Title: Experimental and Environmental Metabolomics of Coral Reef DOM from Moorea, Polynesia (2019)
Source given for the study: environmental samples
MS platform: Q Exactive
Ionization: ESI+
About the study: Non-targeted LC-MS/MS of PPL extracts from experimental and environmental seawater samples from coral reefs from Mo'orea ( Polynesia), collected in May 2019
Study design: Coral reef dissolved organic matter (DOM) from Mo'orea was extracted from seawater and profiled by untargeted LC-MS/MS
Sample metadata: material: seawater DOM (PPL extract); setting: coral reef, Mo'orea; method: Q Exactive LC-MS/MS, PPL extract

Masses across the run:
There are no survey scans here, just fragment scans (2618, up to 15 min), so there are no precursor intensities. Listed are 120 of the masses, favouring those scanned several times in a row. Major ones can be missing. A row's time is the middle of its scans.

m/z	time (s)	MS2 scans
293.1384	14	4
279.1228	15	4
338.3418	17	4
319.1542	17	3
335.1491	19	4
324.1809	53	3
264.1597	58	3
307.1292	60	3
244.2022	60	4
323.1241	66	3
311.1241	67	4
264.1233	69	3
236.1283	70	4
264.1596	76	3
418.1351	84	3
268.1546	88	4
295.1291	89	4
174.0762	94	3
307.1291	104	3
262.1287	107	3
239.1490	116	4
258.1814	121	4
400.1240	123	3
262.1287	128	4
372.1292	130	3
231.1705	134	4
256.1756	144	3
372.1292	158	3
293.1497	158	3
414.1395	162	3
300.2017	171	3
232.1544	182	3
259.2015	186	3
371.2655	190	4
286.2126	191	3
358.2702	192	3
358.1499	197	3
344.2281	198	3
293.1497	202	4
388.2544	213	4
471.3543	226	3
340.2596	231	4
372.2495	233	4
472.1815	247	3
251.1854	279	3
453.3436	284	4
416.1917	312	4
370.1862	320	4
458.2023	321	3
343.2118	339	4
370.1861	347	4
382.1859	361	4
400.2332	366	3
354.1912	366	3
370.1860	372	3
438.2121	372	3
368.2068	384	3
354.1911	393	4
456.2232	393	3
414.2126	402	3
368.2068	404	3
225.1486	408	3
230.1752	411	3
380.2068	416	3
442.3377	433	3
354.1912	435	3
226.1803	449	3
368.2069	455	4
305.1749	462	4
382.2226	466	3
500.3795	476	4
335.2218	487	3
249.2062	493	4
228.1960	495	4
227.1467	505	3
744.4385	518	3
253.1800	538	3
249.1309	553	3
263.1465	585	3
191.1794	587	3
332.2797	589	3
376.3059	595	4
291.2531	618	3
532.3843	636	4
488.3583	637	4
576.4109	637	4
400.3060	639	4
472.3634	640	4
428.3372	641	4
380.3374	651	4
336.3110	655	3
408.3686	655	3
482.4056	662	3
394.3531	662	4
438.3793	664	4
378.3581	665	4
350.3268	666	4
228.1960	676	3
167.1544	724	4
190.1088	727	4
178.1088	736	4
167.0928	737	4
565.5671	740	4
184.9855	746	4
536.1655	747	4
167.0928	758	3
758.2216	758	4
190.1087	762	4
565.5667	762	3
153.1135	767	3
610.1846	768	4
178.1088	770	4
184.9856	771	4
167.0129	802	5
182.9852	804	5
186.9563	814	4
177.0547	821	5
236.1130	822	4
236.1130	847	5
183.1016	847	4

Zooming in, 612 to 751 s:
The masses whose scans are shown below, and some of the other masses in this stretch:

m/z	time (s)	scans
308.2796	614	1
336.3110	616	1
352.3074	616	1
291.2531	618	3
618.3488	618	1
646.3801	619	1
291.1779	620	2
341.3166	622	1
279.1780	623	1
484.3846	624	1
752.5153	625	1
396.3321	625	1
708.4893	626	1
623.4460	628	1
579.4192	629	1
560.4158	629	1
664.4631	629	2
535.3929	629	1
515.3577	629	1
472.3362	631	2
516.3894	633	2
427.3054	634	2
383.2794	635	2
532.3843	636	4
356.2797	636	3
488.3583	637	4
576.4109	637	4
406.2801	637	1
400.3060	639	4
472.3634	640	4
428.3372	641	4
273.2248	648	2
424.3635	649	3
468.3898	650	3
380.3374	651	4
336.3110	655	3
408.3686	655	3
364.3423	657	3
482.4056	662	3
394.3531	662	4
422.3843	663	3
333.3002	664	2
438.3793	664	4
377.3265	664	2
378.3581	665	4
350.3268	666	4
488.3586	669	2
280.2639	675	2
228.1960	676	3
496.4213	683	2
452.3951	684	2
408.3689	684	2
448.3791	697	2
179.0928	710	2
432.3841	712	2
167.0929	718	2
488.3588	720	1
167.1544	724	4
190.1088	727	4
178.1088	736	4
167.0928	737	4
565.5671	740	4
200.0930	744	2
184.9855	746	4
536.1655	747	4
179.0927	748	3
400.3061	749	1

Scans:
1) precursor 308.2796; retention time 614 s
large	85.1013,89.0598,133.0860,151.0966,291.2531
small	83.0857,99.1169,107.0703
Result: [M+NH4]+ of C16H34O4; a weak lead is 2-[2-(2-decoxyethoxy)ethoxy]ethanol, CCCCCCCCCCOCCOCCOCCO or something close to it.
Fragment ions: 291.2531 C16H35O4+ (NH3 lost); 151.0966 C6H15O4+; 107.0703 C4H11O3+; 85.1013 C6H13+

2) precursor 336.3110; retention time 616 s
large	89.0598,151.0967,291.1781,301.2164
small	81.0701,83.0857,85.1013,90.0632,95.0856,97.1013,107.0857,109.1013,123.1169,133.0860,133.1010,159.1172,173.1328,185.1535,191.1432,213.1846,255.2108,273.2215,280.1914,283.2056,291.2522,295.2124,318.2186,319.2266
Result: Ion formula C18H42NO4+; adduct and structure open.

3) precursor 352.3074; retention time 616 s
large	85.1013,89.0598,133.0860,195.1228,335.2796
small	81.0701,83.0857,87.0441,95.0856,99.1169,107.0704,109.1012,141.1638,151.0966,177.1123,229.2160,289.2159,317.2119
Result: Low-mass fragments fit 151.0966 C6H15O4+, 133.0860 C6H13O3+, 107.0704 C4H11O3+, 89.0598 C4H9O2+, 85.1013 C6H13+, 83.0857 C6H11+.

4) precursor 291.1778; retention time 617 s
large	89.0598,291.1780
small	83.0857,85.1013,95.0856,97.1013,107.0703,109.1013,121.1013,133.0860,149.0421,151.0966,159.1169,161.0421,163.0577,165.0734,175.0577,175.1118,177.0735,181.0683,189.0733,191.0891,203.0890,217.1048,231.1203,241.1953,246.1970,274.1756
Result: Tentative composition C18H27OS+. A better scan would help confirm this.

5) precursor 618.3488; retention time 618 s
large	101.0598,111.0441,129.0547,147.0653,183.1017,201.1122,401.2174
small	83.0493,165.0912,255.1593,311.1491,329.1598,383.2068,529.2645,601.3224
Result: Likely (AA-BD)3 cyclic, O=C1CCCCC(=O)OCCCCOC(=O)CCCCC(=O)OCCCCOC(=O)CCCCC(=O)OCCCCO1 (C30H48O12, [M+NH4]+).
Ranked candidates for C30H48O12 [M+NH4]+: (AA-BD)3 cyclic, O=C1CCCCC(=O)OCCCCOC(=O)CCCCC(=O)OCCCCOC(=O)CCCCC(=O)OCCCCO1 0.82; other 0.18
Fragment ions: 601.3224 C30H49O12+ (NH3 lost); 529.2645 C26H41O11+ (C4H11NO lost); 401.2174 C20H33O8+; 383.2068 C20H31O7+; 329.1598 C16H25O7+; 255.1593 C14H23O4+; 201.1122 C10H17O4+; 183.1017 C10H15O3+; 147.0653 C6H11O4+; 129.0547 C6H9O3+; 111.0441 C6H7O2+; 101.0598 C5H9O2+; 83.0493 C5H7O+

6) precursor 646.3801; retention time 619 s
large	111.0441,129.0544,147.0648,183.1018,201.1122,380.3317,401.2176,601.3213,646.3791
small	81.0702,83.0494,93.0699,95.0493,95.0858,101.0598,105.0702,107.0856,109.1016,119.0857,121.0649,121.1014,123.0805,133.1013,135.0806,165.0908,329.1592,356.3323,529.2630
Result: C32H56NO12+; most likely C32H52O12 as [M+NH4]+. No structure assigned.
Fragment ions: 646.3791 C32H56NO12+ precursor; 601.3213 C30H49O12+ (C2H7N lost); 401.2176 C20H33O8+; 356.3323 C25H42N+; 329.1592 C16H25O7+; 201.1122 C10H17O4+; 183.1018 C10H15O3+; 165.0908 C10H13O2+; 147.0648 C6H11O4+; 135.0806 C9H11O+; 133.1013 C10H13+; 129.0544 C6H9O3+; 123.0805 C8H11O+; 121.1014 C9H13+; 121.0649 C8H9O+; 119.0857 C9H11+; 111.0441 C6H7O2+; 109.1016 C8H13+; 107.0856 C8H11+; 105.0702 C8H9+; 101.0598 C5H9O2+; 95.0858 C7H11+; 95.0493 C6H7O+; 93.0699 C7H9+; 83.0494 C5H7O+; 81.0702 C6H9+

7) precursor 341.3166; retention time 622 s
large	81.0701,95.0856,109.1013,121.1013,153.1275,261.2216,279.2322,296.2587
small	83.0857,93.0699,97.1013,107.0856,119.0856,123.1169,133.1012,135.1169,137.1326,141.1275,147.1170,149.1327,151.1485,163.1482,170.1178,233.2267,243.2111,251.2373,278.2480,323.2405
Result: Tentative composition C20H41N2O2+. Another ion of the same compound would help confirm this.
Fragment ions: 296.2587 C18H34NO2+ (C2H7N lost); 278.2480 C18H32NO+; 251.2373 C17H31O+ (C3H10N2O lost); 233.2267 C17H29+; 170.1178 C9H16NO2+; 163.1482 C12H19+; 153.1275 C10H17O+; 151.1485 C11H19+; 149.1327 C11H17+; 147.1170 C11H15+; 141.1275 C9H17O+; 137.1326 C10H17+; 135.1169 C10H15+; 133.1012 C10H13+; 123.1169 C9H15+; 121.1013 C9H13+; 119.0856 C9H11+; 109.1013 C8H13+; 107.0856 C8H11+; 97.1013 C7H13+; 95.0856 C7H11+; 93.0699 C7H9+; 83.0857 C6H11+; 81.0701 C6H9+

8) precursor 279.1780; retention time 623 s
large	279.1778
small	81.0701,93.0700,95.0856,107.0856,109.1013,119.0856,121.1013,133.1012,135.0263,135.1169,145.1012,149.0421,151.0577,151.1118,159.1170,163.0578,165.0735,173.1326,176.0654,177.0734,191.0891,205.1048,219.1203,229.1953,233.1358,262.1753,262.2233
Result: Tentative composition C17H27OS+.
Fragment ions: 279.1778 C17H27OS+ precursor; 262.1753 C17H26S+•; 233.1358 C15H21S+ (C2H6O lost); 229.1953 C17H25+ (H2OS lost); 219.1203 C14H19S+ (C3H8O lost); 205.1048 C13H17S+ (C4H10O lost); 191.0891 C12H15S+ (C5H12O lost); 177.0734 C11H13S+; 173.1326 C13H17+; 165.0735 C10H13S+; 163.0578 C10H11S+; 159.1170 C12H15+; 151.1118 C10H15O+; 151.0577 C9H11S+; 149.0421 C9H9S+; 145.1012 C11H13+; 135.1169 C10H15+; 135.0263 C8H7S+; 133.1012 C10H13+; 121.1013 C9H13+; 119.0856 C9H11+; 109.1013 C8H13+; 107.0856 C8H11+; 95.0856 C7H11+; 93.0700 C7H9+; 81.0701 C6H9+

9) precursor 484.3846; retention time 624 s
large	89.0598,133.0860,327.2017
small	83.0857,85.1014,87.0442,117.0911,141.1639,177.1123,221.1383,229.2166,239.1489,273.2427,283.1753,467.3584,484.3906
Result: [M+NH4]+ of C24H50O8; a weak lead is CCCCCCCCCCOCCOCCOCCOCCOCCOCCOCCO or something close to it.
Fragment ions: 484.3906 C24H54NO8+ precursor; 467.3584 C24H51O8+ (NH3 lost); 327.2017 C14H31O8+; 177.1123 C8H17O4+; 133.0860 C6H13O3+; 89.0598 C4H9O2+; 85.1014 C6H13+

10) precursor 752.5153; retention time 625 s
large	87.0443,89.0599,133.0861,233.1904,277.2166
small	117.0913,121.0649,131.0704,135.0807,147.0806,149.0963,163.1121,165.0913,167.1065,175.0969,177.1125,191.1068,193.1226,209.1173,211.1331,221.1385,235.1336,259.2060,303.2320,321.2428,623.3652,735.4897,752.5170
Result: [M+NH4]+ of C38H70O13; best candidate, uncertain: CC(C)(C)CC(C)(C)c1ccc(OCCOCCOCCOCCOCCOCCOCCOCCOCCOCCOCCOCCO)cc1.
Ranked candidates for C38H70O13 [M+NH4]+: CC(C)(C)CC(C)(C)c1ccc(OCCOCCOCCOCCOCCOCCOCCOCCOCCOCCOCCOCCO)cc1 0.59; CCCCCCCCc1ccc(OCCOCCOCCOCCOCCOCCOCCOCCOCCOCCOCCOCCO)cc1 0.08; other 0.33
Fragment ions: 752.5170 C38H74NO13+ precursor; 735.4897 C38H71O13+ (NH3 lost); 321.2428 C20H33O3+; 277.2166 C18H29O2+; 259.2060 C18H27O+; 233.1904 C16H25O+; 191.1068 C12H15O2+; 177.1125 C8H17O4+; 175.0969 C8H15O4+; 165.0913 C10H13O2+; 149.0963 C10H13O+; 147.0806 C10H11O+; 133.0861 C6H13O3+; 131.0704 C6H11O3+; 121.0649 C8H9O+; 89.0599 C4H9O2+; 87.0443 C4H7O2+

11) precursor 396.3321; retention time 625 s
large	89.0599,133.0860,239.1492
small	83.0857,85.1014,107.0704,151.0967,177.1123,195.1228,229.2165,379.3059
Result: [M+NH4]+ of C20H42O6; a weak lead is 2-[2-[2-[2-(2-decoxyethoxy)ethoxy]ethoxy]ethoxy]ethanol, CCCCCCCCCCOCCOCCOCCOCCOCCO or something close to it.
Fragment ions: 379.3059 C20H43O6+ (NH3 lost); 239.1492 C10H23O6+; 195.1228 C8H19O5+; 177.1123 C8H17O4+; 151.0967 C6H15O4+; 133.0860 C6H13O3+; 89.0599 C4H9O2+; 85.1014 C6H13+

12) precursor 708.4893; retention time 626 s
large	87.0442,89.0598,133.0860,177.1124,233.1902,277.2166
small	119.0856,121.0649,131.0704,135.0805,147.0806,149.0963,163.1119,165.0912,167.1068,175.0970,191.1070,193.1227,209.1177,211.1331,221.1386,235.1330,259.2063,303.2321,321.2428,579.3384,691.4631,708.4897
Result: [M+NH4]+ of C36H66O12; best candidate, uncertain: Octoxynol-11, CC(C)(C)CC(C)(C)c1ccc(OCCOCCOCCOCCOCCOCCOCCOCCOCCOCCOCCO)cc1.
Ranked candidates for C36H66O12 [M+NH4]+: Octoxynol-11, CC(C)(C)CC(C)(C)c1ccc(OCCOCCOCCOCCOCCOCCOCCOCCOCCOCCOCCO)cc1 0.63; CCCCCCCCc1ccc(OCCOCCOCCOCCOCCOCCOCCOCCOCCOCCOCCO)cc1 0.03; other 0.34
Fragment ions: 708.4897 C36H70NO12+ precursor; 691.4631 C36H67O12+ (NH3 lost); 321.2428 C20H33O3+; 277.2166 C18H29O2+; 259.2063 C18H27O+; 233.1902 C16H25O+; 221.1386 C10H21O5+; 191.1070 C12H15O2+; 177.1124 C8H17O4+; 175.0970 C8H15O4+; 165.0912 C10H13O2+; 149.0963 C10H13O+; 147.0806 C10H11O+; 133.0860 C6H13O3+; 131.0704 C6H11O3+; 121.0649 C8H9O+; 89.0598 C4H9O2+; 87.0442 C4H7O2+

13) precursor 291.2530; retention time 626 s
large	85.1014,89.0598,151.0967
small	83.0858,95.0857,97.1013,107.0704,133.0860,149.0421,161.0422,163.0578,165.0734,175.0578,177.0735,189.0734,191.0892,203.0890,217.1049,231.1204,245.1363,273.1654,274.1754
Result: This mass peaks at the same time as that of scan 1, and together they fit one molecule, C16H34O4, as [M+NH4]+ there and [M+H]+ here. [M+H]+ of C16H34O4; a weak lead is 2-[2-(2-decoxyethoxy)ethoxy]ethanol, CCCCCCCCCCOCCOCCOCCO or something close to it.
Fragment ions: 151.0967 C6H15O4+; 107.0704 C4H11O3+; 85.1014 C6H13+; 83.0858 C6H11+

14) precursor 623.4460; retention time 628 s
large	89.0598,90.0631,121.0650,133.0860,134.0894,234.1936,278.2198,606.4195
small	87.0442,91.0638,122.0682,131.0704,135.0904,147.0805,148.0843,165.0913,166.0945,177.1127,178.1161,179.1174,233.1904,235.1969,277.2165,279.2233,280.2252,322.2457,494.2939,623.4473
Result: Precursor loses NH3 to 606.4195. Low-mass fragments fit 165.0913 C10H13O2+, 133.0860 C6H13O3+, 131.0704 C6H11O3+, 121.0650 C8H9O+, 89.0598 C4H9O2+, 87.0442 C4H7O2+.

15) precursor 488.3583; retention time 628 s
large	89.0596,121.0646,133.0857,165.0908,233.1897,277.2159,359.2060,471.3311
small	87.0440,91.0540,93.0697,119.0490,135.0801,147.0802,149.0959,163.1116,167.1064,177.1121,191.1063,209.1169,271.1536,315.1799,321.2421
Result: Likely CC(C)(C)CC(C)(C)c1ccc(OCCOCCOCCOCCOCCOCCO)cc1 (C26H46O7, [M+NH4]+).
Ranked candidates for C26H46O7 [M+NH4]+: CC(C)(C)CC(C)(C)c1ccc(OCCOCCOCCOCCOCCOCCO)cc1 0.78; other 0.22
Fragment ions: 471.3311 C26H47O7+ (NH3 lost); 359.2060 C18H31O7+ (*c1ccc(OCCOCCOCCOCCOCCOCCO)cc1); 271.1536 C14H23O5+; 233.1897 C16H25O+ (*CCOc1ccc(C(C)(C)CC(C)(C)C)cc1); 209.1169 C12H17O3+; 165.0908 C10H13O2+; 149.0959 C10H13O+; 147.0802 C10H11O+; 121.0646 C8H9O+; 93.0697 C7H9+; 87.0440 C4H7O2+

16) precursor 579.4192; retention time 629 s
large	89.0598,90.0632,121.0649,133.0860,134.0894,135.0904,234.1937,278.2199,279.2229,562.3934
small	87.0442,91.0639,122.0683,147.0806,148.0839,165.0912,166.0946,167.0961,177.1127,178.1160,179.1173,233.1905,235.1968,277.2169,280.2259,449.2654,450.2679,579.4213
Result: Precursor loses NH3 to 562.3934. Low-mass fragments fit 165.0912 C10H13O2+, 133.0860 C6H13O3+, 121.0649 C8H9O+, 89.0598 C4H9O2+, 87.0442 C4H7O2+.

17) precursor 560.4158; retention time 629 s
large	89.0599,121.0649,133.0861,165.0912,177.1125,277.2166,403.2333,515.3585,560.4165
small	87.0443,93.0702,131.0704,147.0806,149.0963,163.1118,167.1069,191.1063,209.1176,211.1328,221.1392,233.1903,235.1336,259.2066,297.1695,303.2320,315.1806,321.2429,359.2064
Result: [M+NH4]+ of C30H54O8; best candidate, uncertain: CCOCCOCCOCCOCCOCCOCCOCCOc1ccc(C(C)(C)CC(C)(C)C)cc1.
Ranked candidates for C30H54O8 [M+NH4]+: CCOCCOCCOCCOCCOCCOCCOCCOc1ccc(C(C)(C)CC(C)(C)C)cc1 0.54; other 0.46
Fragment ions: 560.4165 C30H58NO8+ precursor; 515.3585 C28H51O8+ (C2H7N lost); 403.2333 C20H35O8+; 359.2064 C18H31O7+; 315.1806 C16H27O6+; 277.2166 C18H29O2+; 233.1903 C16H25O+; 211.1328 C12H19O3+; 209.1176 C12H17O3+; 191.1063 C12H15O2+; 165.0912 C10H13O2+; 149.0963 C10H13O+; 147.0806 C10H11O+; 131.0704 C6H11O3+; 121.0649 C8H9O+; 87.0443 C4H7O2+

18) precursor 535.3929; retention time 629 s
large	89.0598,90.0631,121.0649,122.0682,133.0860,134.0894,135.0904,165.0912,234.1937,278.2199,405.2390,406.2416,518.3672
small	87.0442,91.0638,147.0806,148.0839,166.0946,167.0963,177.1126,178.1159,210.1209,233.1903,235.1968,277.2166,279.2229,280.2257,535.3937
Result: Precursor loses NH3 to 518.3672. Low-mass fragments fit 165.0912 C10H13O2+, 133.0860 C6H13O3+, 121.0649 C8H9O+, 89.0598 C4H9O2+, 87.0442 C4H7O2+.

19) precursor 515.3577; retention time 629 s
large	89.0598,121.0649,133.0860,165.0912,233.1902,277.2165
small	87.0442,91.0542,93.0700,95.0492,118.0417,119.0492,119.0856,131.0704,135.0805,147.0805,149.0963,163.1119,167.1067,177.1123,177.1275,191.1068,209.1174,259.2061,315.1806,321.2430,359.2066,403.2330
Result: Likely CC(C)(C)CC(C)(C)c1ccc(OCCOCCOCCOCCOCCOCCOCCO)cc1 (C28H50O8, [M+H]+).
Ranked candidates for C28H50O8 [M+H]+: CC(C)(C)CC(C)(C)c1ccc(OCCOCCOCCOCCOCCOCCOCCO)cc1 0.70; other 0.30
Fragment ions: 403.2330 C20H35O8+ (*c1ccc(OCCOCCOCCOCCOCCOCCOCCO)cc1); 321.2430 C20H33O3+ (*CCOCCOCCOc1ccc(C(C)(C)CC(C)(C)C)cc1); 277.2165 C18H29O2+ (*CCOCCOc1ccc(C(C)(C)CC(C)(C)C)cc1); 233.1902 C16H25O+ (*CCOc1ccc(C(C)(C)CC(C)(C)C)cc1); 209.1174 C12H17O3+; 165.0912 C10H13O2+; 149.0963 C10H13O+; 147.0805 C10H11O+; 121.0649 C8H9O+; 93.0700 C7H9+; 87.0442 C4H7O2+

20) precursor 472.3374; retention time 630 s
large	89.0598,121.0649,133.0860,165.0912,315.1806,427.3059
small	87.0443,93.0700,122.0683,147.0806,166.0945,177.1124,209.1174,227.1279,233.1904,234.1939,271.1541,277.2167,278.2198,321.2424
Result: Tentative composition C24H46N3O6+. Another ion of the same compound would help confirm this.
Fragment ions: 315.1806 C16H27O6+; 277.2167 C18H29O2+; 233.1904 C16H25O+; 209.1174 C12H17O3+; 165.0912 C10H13O2+; 147.0806 C10H11O+; 121.0649 C8H9O+

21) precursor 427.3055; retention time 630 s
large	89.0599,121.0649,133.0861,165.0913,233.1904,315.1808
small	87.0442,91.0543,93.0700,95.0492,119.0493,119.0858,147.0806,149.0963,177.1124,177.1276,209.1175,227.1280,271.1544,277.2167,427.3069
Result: Likely CC(C)(C)CC(C)(C)c1ccc(OCCOCCOCCOCCOCCO)cc1 (C24H42O6, [M+H]+).
Ranked candidates for C24H42O6 [M+H]+: CC(C)(C)CC(C)(C)c1ccc(OCCOCCOCCOCCOCCO)cc1 0.71; other 0.29
Fragment ions: 427.3069 C24H43O6+ precursor; 315.1808 C16H27O6+ (*c1ccc(OCCOCCOCCOCCOCCO)cc1); 277.2167 C18H29O2+ (*CCOCCOc1ccc(C(C)(C)CC(C)(C)C)cc1); 233.1904 C16H25O+ (*CCOc1ccc(C(C)(C)CC(C)(C)C)cc1); 227.1280 C12H19O4+; 209.1175 C12H17O3+; 165.0913 C10H13O2+; 147.0806 C10H11O+; 121.0649 C8H9O+; 93.0700 C7H9+; 87.0442 C4H7O2+

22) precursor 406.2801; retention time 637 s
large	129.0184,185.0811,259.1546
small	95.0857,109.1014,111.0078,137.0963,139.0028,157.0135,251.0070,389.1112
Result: C20H40NO7+; most likely C20H36O7 as [M+NH4]+. No structure assigned.
Ranked candidates for C20H36O7 [M+NH4]+: CCCCCCOC(=O)C(O)(CC(=O)OCCCC)CC(=O)OCCCC 0.28; CCCCCCOC(=O)CC(O)(CC(=O)OCCCC)C(=O)OCCCC (in silico) 0.15; tributyl 2-ethoxypropane-1,2,3-tricarboxylate, CCCCOC(=O)CC(CC(=O)OCCCC)(OCC)C(=O)OCCCC 0.04; other 0.53
Fragment ions: 259.1546 C13H23O5+; 185.0811 C9H13O4+; 157.0135 C6H5O5+; 129.0184 C5H5O4+

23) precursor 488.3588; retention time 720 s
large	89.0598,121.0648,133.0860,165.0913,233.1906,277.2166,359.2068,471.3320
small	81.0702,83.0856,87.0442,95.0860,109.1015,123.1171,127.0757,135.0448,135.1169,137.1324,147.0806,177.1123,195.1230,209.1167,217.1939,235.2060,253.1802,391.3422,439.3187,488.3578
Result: Likely CC(C)(C)CC(C)(C)c1ccc(OCCOCCOCCOCCOCCOCCO)cc1 (C26H46O7, [M+NH4]+).
Ranked candidates for C26H46O7 [M+NH4]+: CC(C)(C)CC(C)(C)c1ccc(OCCOCCOCCOCCOCCOCCO)cc1 0.75; other 0.25
Fragment ions: 488.3578 C26H50NO7+ precursor; 471.3320 C26H47O7+ (NH3 lost); 391.3422 C22H47O5+ (C4H3NO2 lost); 359.2068 C18H31O7+ (*c1ccc(OCCOCCOCCOCCOCCOCCO)cc1); 253.1802 C15H25O3+; 235.2060 C16H27O+ (*CCOc1ccc(C(C)(C)CC(C)(C)C)cc1); 233.1906 C16H25O+ (*CCOc1ccc(C(C)(C)CC(C)(C)C)cc1); 209.1167 C12H17O3+; 195.1230 C8H19O5+ (*OCCOCCOCCOCCO); 165.0913 C10H13O2+; 147.0806 C10H11O+; 137.1324 C10H17+; 135.1169 C10H15+; 135.0448 C8H7O2+; 127.0757 C7H11O2+; 123.1171 C9H15+; 121.0648 C8H9O+; 109.1015 C8H13+; 95.0860 C7H11+; 87.0442 C4H7O2+; 83.0856 C6H11+; 81.0702 C6H9+

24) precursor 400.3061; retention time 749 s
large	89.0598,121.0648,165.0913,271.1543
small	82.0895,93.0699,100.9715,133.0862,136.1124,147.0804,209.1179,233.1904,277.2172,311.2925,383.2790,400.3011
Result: Likely Triton X-45(n=4), CC(C)(C)CC(C)(C)c1ccc(OCCOCCOCCOCCO)cc1 (C22H38O5, [M+NH4]+). Class: Benzene and substituted derivatives.
Ranked candidates for C22H38O5 [M+NH4]+: Triton X-45(n=4), CC(C)(C)CC(C)(C)c1ccc(OCCOCCOCCOCCO)cc1 0.78; other 0.22
Fragment ions: 383.2790 C22H39O5+ (NH3 lost); 271.1543 C14H23O5+ (*c1ccc(OCCOCCOCCOCCO)cc1); 209.1179 C12H17O3+; 165.0913 C10H13O2+; 147.0804 C10H11O+; 121.0648 C8H9O+; 93.0699 C7H9+

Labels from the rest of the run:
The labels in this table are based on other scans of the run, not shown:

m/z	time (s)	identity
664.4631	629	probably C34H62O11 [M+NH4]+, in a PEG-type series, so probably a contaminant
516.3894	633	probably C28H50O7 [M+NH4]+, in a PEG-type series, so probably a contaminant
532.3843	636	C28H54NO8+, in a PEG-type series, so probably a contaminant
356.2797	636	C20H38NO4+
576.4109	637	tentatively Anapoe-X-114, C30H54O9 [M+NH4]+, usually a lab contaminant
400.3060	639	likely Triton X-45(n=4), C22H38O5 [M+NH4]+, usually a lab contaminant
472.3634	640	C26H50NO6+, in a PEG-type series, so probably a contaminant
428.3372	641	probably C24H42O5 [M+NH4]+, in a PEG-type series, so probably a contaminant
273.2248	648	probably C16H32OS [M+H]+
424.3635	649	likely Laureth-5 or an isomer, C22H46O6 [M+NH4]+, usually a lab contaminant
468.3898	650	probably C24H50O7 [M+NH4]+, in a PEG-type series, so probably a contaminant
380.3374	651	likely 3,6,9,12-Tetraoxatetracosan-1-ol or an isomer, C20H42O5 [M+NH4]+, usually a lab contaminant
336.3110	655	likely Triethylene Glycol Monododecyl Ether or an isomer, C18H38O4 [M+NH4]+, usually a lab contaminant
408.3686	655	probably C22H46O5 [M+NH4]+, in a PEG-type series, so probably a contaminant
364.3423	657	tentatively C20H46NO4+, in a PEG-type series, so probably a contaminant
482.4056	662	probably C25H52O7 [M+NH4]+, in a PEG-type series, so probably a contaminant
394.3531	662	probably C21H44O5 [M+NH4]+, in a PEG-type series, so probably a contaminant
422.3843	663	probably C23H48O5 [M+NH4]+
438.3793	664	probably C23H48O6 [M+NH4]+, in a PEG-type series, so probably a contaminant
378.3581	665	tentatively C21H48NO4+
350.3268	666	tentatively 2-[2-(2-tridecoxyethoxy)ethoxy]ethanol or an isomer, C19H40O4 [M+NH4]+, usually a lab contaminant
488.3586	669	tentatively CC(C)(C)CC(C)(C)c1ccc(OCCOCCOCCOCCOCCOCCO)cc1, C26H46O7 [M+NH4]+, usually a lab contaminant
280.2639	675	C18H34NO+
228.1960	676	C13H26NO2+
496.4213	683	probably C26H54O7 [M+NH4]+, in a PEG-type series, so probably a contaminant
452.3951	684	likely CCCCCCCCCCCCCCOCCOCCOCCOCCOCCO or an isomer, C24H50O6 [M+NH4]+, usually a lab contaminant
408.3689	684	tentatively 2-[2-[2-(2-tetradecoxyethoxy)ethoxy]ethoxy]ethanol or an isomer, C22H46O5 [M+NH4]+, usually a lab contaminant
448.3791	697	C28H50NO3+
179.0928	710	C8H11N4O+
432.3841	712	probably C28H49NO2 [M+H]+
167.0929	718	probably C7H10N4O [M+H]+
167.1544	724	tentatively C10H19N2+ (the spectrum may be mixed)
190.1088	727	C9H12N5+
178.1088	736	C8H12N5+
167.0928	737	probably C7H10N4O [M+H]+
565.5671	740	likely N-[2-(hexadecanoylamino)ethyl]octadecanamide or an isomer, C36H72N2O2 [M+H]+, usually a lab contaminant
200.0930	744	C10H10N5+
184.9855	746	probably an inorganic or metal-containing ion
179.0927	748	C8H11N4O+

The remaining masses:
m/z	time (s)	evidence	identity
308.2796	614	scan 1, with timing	probably [M+NH4]+ of the molecule that gives 291.2531 (tentatively 2-[2-(2-decoxyethoxy)ethoxy]ethanol or an isomer), usually a lab contaminant
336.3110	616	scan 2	probably C18H42NO4+
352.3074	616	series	likely an ethoxylated polymer, in a series 44.026 Da apart in neutral mass
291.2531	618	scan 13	tentatively 2-[2-(2-decoxyethoxy)ethoxy]ethanol or an isomer, C16H34O4 [M+H]+, usually a lab contaminant
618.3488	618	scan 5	likely (AA-BD)3 cyclic, C30H48O12 [M+NH4]+, usually a lab contaminant
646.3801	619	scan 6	probably C32H52O12 [M+NH4]+
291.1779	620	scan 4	tentatively C18H27OS+
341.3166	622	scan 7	tentatively C20H41N2O2+
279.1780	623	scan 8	tentatively C17H27OS+
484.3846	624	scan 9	tentatively CCCCCCCCCCOCCOCCOCCOCCOCCOCCOCCO or an isomer, C24H50O8 [M+NH4]+, usually a lab contaminant
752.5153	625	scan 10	tentatively CC(C)(C)CC(C)(C)c1ccc(OCCOCCOCCOCCOCCOCCOCCOCCOCCOCCOCCOCCO)cc1, C38H70O13 [M+NH4]+, usually a lab contaminant
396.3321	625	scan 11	tentatively 2-[2-[2-[2-(2-decoxyethoxy)ethoxy]ethoxy]ethoxy]ethanol or an isomer, C20H42O6 [M+NH4]+, usually a lab contaminant
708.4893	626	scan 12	tentatively Octoxynol-11, C36H66O12 [M+NH4]+, usually a lab contaminant
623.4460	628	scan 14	not assigned
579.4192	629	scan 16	not assigned
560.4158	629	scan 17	tentatively CCOCCOCCOCCOCCOCCOCCOCCOc1ccc(C(C)(C)CC(C)(C)C)cc1, C30H54O8 [M+NH4]+, usually a lab contaminant
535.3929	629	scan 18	not assigned
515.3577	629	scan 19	likely CC(C)(C)CC(C)(C)c1ccc(OCCOCCOCCOCCOCCOCCOCCO)cc1, C28H50O8 [M+H]+, usually a lab contaminant
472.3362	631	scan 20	tentatively C24H46N3O6+
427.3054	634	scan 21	likely CC(C)(C)CC(C)(C)c1ccc(OCCOCCOCCOCCOCCO)cc1, C24H42O6 [M+H]+, usually a lab contaminant
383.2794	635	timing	probably [M+H]+ of the molecule that gives 400.3060 (likely Triton X-45(n=4)), usually a lab contaminant
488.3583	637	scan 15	likely CC(C)(C)CC(C)(C)c1ccc(OCCOCCOCCOCCOCCOCCO)cc1, C26H46O7 [M+NH4]+, usually a lab contaminant
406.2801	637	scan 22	probably C20H36O7 [M+NH4]+
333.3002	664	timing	probably [M+H]+ of the molecule that gives 350.3268 (tentatively 2-[2-(2-tridecoxyethoxy)ethoxy]ethanol or an isomer), usually a lab contaminant
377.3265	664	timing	probably [M+H]+ of the molecule that gives 394.3531 (C21H44O5), in a PEG-type series, so probably a contaminant
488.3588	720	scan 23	likely CC(C)(C)CC(C)(C)c1ccc(OCCOCCOCCOCCOCCOCCO)cc1, C26H46O7 [M+NH4]+, usually a lab contaminant
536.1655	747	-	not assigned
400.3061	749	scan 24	likely Triton X-45(n=4), C22H38O5 [M+NH4]+, usually a lab contaminant

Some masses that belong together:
- At 618 s, 2 masses probably come from one molecule, tentatively 2-[2-(2-decoxyethoxy)ethoxy]ethanol or an isomer (C16H34O4), usually a lab contaminant: 291.2531 [M+H]+ and 308.2796 [M+NH4]+.
- At 639 s, 2 masses probably come from one molecule, likely Triton X-45(n=4) (C22H38O5), usually a lab contaminant: 400.3060 [M+NH4]+ and 383.2794 [M+H]+.
- At 662 s, 2 masses probably come from one molecule, C21H44O5, in a PEG-type series, so probably a contaminant: 394.3531 [M+NH4]+ and 377.3265 [M+H]+.
- At 666 s, 2 masses probably come from one molecule, tentatively 2-[2-(2-tridecoxyethoxy)ethoxy]ethanol or an isomer (C19H40O4), usually a lab contaminant: 350.3268 [M+NH4]+ and 333.3002 [M+H]+.